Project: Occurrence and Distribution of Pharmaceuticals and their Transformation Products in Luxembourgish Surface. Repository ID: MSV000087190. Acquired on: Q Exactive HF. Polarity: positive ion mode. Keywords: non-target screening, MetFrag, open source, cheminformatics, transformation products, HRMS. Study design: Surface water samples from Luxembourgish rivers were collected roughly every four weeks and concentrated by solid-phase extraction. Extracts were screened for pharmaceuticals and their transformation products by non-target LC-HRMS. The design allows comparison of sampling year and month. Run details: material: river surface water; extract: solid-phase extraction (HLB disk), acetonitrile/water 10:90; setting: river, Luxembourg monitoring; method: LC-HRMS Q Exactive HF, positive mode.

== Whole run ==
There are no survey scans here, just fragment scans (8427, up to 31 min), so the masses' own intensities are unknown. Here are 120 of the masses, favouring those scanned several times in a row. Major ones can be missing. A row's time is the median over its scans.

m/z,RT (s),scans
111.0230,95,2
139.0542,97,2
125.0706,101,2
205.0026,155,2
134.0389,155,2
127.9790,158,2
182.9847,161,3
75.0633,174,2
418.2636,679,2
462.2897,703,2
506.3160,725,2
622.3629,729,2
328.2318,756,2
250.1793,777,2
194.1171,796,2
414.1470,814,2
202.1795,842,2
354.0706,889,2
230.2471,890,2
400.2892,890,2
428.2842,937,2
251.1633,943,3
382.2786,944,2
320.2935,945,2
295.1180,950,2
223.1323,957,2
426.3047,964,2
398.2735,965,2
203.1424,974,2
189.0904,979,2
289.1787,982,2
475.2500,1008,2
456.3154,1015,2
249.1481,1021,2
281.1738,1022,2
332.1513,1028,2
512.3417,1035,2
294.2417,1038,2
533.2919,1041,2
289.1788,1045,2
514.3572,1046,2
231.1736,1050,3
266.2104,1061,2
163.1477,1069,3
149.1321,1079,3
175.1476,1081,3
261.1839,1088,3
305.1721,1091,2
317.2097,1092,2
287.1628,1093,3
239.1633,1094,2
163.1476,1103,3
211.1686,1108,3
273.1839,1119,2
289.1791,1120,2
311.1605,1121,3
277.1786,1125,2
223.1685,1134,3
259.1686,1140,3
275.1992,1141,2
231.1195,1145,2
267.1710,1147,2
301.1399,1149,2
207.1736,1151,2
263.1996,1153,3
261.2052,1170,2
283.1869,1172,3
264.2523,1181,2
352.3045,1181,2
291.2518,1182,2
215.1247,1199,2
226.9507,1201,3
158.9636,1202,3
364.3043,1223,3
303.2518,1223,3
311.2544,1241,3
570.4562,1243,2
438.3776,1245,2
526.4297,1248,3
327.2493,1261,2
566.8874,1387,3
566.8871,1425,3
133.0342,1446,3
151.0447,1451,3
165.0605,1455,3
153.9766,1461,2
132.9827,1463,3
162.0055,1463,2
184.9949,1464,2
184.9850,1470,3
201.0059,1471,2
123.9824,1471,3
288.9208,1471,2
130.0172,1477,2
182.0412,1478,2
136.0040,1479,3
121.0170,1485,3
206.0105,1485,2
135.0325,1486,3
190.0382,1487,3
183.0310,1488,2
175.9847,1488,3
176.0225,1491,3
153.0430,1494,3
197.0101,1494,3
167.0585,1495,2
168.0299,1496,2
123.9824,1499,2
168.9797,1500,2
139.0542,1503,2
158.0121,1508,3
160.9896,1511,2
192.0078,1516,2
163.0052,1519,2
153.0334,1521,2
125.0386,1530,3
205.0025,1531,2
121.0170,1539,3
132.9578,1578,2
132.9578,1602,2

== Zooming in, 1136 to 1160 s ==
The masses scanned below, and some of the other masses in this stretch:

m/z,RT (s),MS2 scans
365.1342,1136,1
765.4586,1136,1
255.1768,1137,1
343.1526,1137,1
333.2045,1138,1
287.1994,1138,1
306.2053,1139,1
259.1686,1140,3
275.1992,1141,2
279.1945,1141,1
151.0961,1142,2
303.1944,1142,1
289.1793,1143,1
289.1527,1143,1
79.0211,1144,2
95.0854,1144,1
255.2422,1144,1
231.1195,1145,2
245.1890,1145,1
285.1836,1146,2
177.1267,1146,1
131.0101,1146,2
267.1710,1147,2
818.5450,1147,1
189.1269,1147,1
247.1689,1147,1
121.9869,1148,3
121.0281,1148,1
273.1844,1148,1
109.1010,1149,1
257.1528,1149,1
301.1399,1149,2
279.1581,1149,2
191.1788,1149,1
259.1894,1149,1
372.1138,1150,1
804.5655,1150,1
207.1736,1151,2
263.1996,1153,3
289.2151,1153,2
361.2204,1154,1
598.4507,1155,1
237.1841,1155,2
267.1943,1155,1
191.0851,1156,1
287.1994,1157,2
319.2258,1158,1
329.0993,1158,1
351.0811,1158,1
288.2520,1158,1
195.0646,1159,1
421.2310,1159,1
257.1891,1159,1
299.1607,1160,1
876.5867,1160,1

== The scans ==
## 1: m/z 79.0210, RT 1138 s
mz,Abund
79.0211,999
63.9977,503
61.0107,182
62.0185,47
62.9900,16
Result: [M+H]+ of C2H6OS: Dimethyl sulfoxide, C[S+](C)[O-].
Candidates for C2H6OS [M+H]+, with the chance of each:
0.90 Dimethyl sulfoxide, C[S+](C)[O-]
0.10 something else
Peaks:
79.0211 C2H7OS+ precursor
61.0107 C2H5S+

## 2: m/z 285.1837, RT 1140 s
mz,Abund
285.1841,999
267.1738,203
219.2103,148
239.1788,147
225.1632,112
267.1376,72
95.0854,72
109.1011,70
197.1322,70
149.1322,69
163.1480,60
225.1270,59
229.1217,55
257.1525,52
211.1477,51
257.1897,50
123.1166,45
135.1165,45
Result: Ion formula C19H25O2+; adduct and structure open.
Peaks:
285.1841 C19H25O2+ precursor
267.1738 C19H23O+
257.1897 C18H25O+
257.1525 C17H21O2+
239.1788 C18H23+
229.1217 C15H17O2+
225.1632 C17H21+
225.1270 C16H17O+
211.1477 C16H19+
197.1322 C15H17+
163.1480 C12H19+
149.1322 C11H17+
135.1165 C10H15+
123.1166 C9H15+
109.1011 C8H13+
95.0854 C7H11+

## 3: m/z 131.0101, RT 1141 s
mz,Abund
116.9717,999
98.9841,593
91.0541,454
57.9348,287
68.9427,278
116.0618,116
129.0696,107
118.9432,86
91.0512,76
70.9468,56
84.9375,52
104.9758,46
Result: Likely inorganic or metal-containing ion.

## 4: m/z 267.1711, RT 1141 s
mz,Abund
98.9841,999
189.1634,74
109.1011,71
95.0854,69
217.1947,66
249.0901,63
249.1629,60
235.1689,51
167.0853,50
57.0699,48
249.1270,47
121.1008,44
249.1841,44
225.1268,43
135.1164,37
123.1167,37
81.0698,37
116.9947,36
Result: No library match. Ranked ion formulas (unconfirmed): C12H28O4P+, score 0.62; C14H28KO2+, score 0.14. If right, neutral C12H27O4P, [M+H]+. Assuming C12H28O4P+: fragments: 121.1008 C9H13+, 109.1011 C8H13+, 98.9841 H4O4P+, 95.0854 C7H11+, 57.0699 C4H9+.

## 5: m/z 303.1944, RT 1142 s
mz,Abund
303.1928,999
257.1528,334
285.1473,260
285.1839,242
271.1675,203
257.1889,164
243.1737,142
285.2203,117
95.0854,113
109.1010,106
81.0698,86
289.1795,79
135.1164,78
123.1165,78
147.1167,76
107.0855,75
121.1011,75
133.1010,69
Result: Ion formula C19H27O3+; adduct and structure open.
Peaks:
303.1928 C19H27O3+ precursor
289.1795 C18H25O3+
285.1839 C19H25O2+
271.1675 C18H23O2+
257.1889 C18H25O+
257.1528 C17H21O2+
243.1737 C17H23O+
147.1167 C11H15+
135.1164 C10H15+
133.1010 C10H13+
123.1165 C9H15+
121.1011 C9H13+
109.1010 C8H13+
107.0855 C8H11+
95.0854 C7H11+
81.0698 C6H9+

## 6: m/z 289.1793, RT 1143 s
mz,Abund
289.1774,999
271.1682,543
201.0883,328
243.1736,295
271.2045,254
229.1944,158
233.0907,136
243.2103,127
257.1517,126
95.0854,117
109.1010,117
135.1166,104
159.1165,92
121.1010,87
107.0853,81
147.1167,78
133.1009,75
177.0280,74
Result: Ion formula C18H25O3+; adduct and structure open.
Peaks:
289.1774 C18H25O3+ precursor
271.1682 C18H23O2+
257.1517 C17H21O2+
243.1736 C17H23O+
159.1165 C12H15+
147.1167 C11H15+
135.1166 C10H15+
133.1009 C10H13+
121.1010 C9H13+
109.1010 C8H13+
107.0853 C8H11+
95.0854 C7H11+

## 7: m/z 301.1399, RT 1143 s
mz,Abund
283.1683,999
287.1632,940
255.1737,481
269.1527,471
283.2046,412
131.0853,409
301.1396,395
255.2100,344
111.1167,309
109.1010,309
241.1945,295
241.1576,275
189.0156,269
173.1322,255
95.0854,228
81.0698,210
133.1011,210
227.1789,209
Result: Best ion formula, uncertain: C16H22NaO4+.
Peaks:
301.1396 C16H22NaO4+ precursor
189.0156 C8H6NaO4+
173.1322 C13H17+
133.1011 C10H13+
131.0853 C10H11+
111.1167 C8H15+
109.1010 C8H13+
95.0854 C7H11+
81.0698 C6H9+

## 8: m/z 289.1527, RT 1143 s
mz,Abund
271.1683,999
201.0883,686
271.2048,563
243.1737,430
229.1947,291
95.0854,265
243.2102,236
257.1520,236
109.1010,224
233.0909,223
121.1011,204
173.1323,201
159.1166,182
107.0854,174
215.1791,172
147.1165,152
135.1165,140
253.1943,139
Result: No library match. No confident formula. Losses from the precursor: C4H8 to 233.0909. Small ions: 173.1323 C13H17+, 159.1166 C12H15+, 147.1165 C11H15+, 135.1165 C10H15+, 121.1011 C9H13+, 109.1010 C8H13+, 107.0854 C8H11+, 95.0854 C7H11+.

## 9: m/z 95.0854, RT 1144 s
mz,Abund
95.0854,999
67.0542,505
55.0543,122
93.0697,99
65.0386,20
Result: Ion formula C7H11+; adduct and structure open.
Candidates for C7H12O [M+H-H2O]+, with the chance of each:
0.11 2E,4Z-Heptadien-1-ol, CCC=CC=CCO
0.89 something else
Peaks:
95.0854 C7H11+ precursor
67.0542 C5H7+
55.0543 C4H7+

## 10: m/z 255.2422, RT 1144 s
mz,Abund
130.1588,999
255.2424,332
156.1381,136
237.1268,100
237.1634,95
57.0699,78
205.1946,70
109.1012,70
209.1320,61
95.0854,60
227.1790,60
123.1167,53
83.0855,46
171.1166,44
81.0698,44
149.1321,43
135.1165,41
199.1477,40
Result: Ion C15H31N2O+, likely [M+H]+ of C15H30N2O; structure open.
Peaks:
255.2424 C15H31N2O+ precursor
156.1381 C9H18NO+
135.1165 C10H15+
130.1588 C8H20N+
123.1167 C9H15+
109.1012 C8H13+
95.0854 C7H11+
83.0855 C6H11+
81.0698 C6H9+
57.0699 C4H9+

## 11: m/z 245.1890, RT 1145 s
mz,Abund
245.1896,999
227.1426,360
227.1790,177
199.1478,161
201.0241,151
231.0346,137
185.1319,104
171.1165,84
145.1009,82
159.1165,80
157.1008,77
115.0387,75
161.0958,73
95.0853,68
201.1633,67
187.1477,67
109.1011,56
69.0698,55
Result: Ion formula C17H25O+; adduct and structure open.
Peaks:
245.1896 C17H25O+ precursor
227.1790 C17H23+
201.1633 C15H21+
199.1478 C15H19+
187.1477 C14H19+
185.1319 C14H17+
171.1165 C13H15+
161.0958 C11H13O+
159.1165 C12H15+
157.1008 C12H13+
145.1009 C11H13+
109.1011 C8H13+
95.0853 C7H11+
69.0698 C5H9+

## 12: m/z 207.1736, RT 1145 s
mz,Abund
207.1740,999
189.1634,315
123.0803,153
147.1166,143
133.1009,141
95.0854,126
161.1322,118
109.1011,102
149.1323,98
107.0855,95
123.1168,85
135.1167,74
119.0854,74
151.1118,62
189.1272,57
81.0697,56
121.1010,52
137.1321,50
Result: Ion formula C14H23O+; adduct and structure open.
Peaks:
207.1740 C14H23O+ precursor
189.1634 C14H21+
161.1322 C12H17+
151.1118 C10H15O+
149.1323 C11H17+
147.1166 C11H15+
137.1321 C10H17+
135.1167 C10H15+
133.1009 C10H13+
123.1168 C9H15+
123.0803 C8H11O+
121.1010 C9H13+
119.0854 C9H11+
109.1011 C8H13+
107.0855 C8H11+
95.0854 C7H11+
81.0697 C6H9+

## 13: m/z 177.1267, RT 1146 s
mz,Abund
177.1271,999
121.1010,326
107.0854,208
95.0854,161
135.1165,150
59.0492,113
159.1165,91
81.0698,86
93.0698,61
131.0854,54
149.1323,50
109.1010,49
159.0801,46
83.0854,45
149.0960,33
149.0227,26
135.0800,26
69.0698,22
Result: Ion formula C12H17O+; adduct and structure open.
Peaks:
177.1271 C12H17O+ precursor
159.1165 C12H15+
149.1323 C11H17+
149.0960 C10H13O+
135.1165 C10H15+
135.0800 C9H11O+
131.0854 C10H11+
121.1010 C9H13+
109.1010 C8H13+
107.0854 C8H11+
95.0854 C7H11+
93.0698 C7H9+
83.0854 C6H11+
81.0698 C6H9+
69.0698 C5H9+
59.0492 C3H7O+

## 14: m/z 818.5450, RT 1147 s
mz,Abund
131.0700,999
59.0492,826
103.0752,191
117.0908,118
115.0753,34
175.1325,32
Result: Best ion formula, uncertain: C39H80NO16+.
Peaks:
131.0700 C6H11O3+
117.0908 C6H13O2+
103.0752 C5H11O2+
59.0492 C3H7O+

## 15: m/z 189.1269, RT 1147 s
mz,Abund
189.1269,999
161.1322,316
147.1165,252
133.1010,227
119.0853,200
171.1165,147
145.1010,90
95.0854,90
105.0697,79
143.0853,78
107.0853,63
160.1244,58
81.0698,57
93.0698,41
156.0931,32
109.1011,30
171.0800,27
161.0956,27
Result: Ion formula C13H17O+; adduct and structure open.
Peaks:
189.1269 C13H17O+ precursor
171.1165 C13H15+
161.1322 C12H17+
161.0956 C11H13O+
160.1244 C12H16+•
156.0931 C12H12+•
147.1165 C11H15+
145.1010 C11H13+
143.0853 C11H11+
133.1010 C10H13+
119.0853 C9H11+
109.1011 C8H13+
107.0853 C8H11+
105.0697 C8H9+
95.0854 C7H11+
93.0698 C7H9+
81.0698 C6H9+

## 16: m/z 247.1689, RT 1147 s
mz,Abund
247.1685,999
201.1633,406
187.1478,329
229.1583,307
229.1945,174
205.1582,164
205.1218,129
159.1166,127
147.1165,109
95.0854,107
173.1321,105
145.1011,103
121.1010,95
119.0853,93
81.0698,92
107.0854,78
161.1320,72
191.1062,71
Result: Ion formula C16H23O2+; adduct and structure open.
Peaks:
247.1685 C16H23O2+ precursor
229.1583 C16H21O+
205.1582 C14H21O+
205.1218 C13H17O2+
201.1633 C15H21+
191.1062 C12H15O2+
187.1478 C14H19+
173.1321 C13H17+
161.1320 C12H17+
159.1166 C12H15+
147.1165 C11H15+
145.1011 C11H13+
121.1010 C9H13+
119.0853 C9H11+
107.0854 C8H11+
95.0854 C7H11+
81.0698 C6H9+

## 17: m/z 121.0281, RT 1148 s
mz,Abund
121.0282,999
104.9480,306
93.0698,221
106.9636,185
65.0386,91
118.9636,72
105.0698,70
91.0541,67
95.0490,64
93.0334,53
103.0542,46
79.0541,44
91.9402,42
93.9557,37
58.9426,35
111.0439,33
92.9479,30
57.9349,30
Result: Best ion formula, uncertain: C7H5O2+.

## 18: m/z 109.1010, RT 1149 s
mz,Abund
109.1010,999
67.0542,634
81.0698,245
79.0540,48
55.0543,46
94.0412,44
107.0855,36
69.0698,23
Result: Ion formula C8H13+; adduct and structure open.
Peaks:
109.1010 C8H13+ precursor
81.0698 C6H9+
79.0540 C6H7+
67.0542 C5H7+
55.0543 C4H7+

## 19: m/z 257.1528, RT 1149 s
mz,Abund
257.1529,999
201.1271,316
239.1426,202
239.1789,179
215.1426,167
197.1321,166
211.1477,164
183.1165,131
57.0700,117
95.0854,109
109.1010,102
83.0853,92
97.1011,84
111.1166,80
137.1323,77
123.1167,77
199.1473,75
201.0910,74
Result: Ion formula C17H21O2+; adduct and structure open.
Peaks:
257.1529 C17H21O2+ precursor
239.1426 C17H19O+
215.1426 C15H19O+
211.1477 C16H19+
201.1271 C14H17O+
201.0910 C13H13O2+
199.1473 C15H19+
197.1321 C15H17+
183.1165 C14H15+
137.1323 C10H17+
123.1167 C9H15+
111.1166 C8H15+
109.1010 C8H13+
97.1011 C7H13+
95.0854 C7H11+
83.0853 C6H11+
57.0700 C4H9+

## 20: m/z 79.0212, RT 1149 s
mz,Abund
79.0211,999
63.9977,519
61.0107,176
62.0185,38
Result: [M+H]+ of C2H6OS: Dimethyl sulfoxide, C[S+](C)[O-].
Candidates for C2H6OS [M+H]+, with the chance of each:
0.90 Dimethyl sulfoxide, C[S+](C)[O-]
0.10 something else
Peaks:
79.0211 C2H7OS+ precursor
61.0107 C2H5S+

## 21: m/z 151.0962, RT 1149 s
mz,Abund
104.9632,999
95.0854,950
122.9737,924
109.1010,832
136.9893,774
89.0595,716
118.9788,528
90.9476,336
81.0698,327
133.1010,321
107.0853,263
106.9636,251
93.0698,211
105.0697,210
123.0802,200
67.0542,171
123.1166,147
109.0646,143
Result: Ion C6H15O4+, likely [M+H]+ of C6H14O4; structure open. Much of the strong signal is not assigned to this ion.

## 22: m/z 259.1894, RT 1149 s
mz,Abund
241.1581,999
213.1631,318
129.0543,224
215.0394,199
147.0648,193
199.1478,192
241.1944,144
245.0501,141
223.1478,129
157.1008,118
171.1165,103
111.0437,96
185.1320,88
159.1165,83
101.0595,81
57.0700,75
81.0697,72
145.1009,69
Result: Best ion formula, uncertain: C14H27O4+. A better scan would help confirm this.

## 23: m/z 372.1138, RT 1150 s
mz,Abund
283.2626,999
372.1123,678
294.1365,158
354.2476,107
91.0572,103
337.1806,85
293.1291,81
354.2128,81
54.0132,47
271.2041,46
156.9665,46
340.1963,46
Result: Best ion formula, uncertain: C17H20FN3NaO2S+. Another ion of the same compound would help confirm this.

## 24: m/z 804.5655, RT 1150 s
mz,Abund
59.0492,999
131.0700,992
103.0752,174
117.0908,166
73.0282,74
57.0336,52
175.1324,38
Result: Best ion formula, uncertain: C39H82NO15+.
Candidates for C39H78O15 [M+NH4]+, with the chance of each:
0.11 CC(O)COC(C)COC(C)COC(C)COC(C)COC(C)COC(C)COC(C)COC(C)COC(C)COC(C)COC(C)COC(C)C(=O)O (in silico)
0.06 CC(O)COC(C)COC(C)COC(C)COC(C)COC(C)COC(C)COC(C)COC(C)COC(C)COC(C)COC(C)COCCC(=O)O
0.83 something else
Peaks:
131.0700 C6H11O3+
117.0908 C6H13O2+
103.0752 C5H11O2+
73.0282 C3H5O2+
59.0492 C3H7O+
57.0336 C3H5O+

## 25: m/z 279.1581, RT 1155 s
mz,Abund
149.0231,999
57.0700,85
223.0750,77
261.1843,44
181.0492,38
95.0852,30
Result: Ion C16H23O4+, likely [M+H]+ of C16H22O4; structure open. Likely class: Benzene and substituted derivatives.
Peaks:
149.0231 C8H5O3+
57.0700 C4H9+

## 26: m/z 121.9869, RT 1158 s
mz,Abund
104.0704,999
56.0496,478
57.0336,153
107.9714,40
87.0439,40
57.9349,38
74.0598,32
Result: Likely inorganic or metal-containing ion. A better scan would help confirm this.

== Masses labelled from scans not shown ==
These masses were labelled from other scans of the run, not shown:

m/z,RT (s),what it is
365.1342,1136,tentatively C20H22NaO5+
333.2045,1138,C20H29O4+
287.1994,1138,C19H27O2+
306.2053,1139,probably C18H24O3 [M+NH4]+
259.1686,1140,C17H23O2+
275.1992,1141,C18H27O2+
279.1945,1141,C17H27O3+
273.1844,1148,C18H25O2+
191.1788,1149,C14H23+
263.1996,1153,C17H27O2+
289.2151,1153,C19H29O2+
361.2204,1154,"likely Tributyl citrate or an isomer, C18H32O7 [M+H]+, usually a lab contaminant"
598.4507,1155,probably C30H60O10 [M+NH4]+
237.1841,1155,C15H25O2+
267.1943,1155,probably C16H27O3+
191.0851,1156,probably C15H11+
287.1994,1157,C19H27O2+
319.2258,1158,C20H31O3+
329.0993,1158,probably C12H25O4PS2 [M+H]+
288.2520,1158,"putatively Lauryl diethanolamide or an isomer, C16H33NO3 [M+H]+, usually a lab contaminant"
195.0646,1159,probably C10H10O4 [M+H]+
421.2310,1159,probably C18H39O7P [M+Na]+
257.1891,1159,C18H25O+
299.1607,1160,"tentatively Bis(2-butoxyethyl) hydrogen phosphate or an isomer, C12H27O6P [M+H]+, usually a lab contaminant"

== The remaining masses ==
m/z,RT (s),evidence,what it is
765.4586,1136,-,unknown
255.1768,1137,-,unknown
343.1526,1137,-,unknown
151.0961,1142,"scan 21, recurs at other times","probably C6H14O4 [M+H]+ (the spectrum may be mixed) (perhaps background, or a peak's tail)"
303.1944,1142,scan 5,C19H27O3+
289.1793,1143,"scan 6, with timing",probably [M+H]+ of the molecule that gives 306.2053 (C18H24O3)
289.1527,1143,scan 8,unknown
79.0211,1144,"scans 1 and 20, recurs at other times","Dimethyl sulfoxide, C2H6OS [M+H]+, usually a lab contaminant (perhaps background, or a peak's tail)"
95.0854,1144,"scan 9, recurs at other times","C7H11+ (perhaps background, or a peak's tail)"
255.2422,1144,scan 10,probably C15H30N2O [M+H]+
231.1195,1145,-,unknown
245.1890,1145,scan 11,C17H25O+
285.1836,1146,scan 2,C19H25O2+
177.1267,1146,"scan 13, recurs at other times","C12H17O+ (perhaps background, or a peak's tail)"
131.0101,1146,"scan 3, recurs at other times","probably an inorganic or metal-containing ion (perhaps background, or a peak's tail)"
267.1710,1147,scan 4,unknown
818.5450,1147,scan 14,tentatively C39H80NO16+
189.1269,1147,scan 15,C13H17O+
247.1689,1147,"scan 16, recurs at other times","C16H23O2+ (perhaps background, or a peak's tail)"
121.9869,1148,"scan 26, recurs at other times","probably an inorganic or metal-containing ion (perhaps background, or a peak's tail)"
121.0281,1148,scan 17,tentatively C7H5O2+
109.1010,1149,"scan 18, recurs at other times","C8H13+ (perhaps background, or a peak's tail)"
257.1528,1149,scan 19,C17H21O2+
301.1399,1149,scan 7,tentatively C16H22NaO4+
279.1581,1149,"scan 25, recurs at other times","probably C16H22O4 [M+H]+ (perhaps background, or a peak's tail)"
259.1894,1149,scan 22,tentatively C14H27O4+
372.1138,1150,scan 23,tentatively C17H20FN3NaO2S+
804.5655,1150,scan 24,tentatively C39H82NO15+
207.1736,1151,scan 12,C14H23O+
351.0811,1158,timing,probably [M+Na]+ of the molecule that gives 329.0993 (C12H25O4PS2)
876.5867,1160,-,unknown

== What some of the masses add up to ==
- At 1139 s, 2 masses probably come from one molecule, C18H24O3: 306.2053 [M+NH4]+ and 289.1793 [M+H]+.
- At 1158 s, 2 masses probably come from one molecule, C12H25O4PS2: 329.0993 [M+H]+ and 351.0811 [M+Na]+.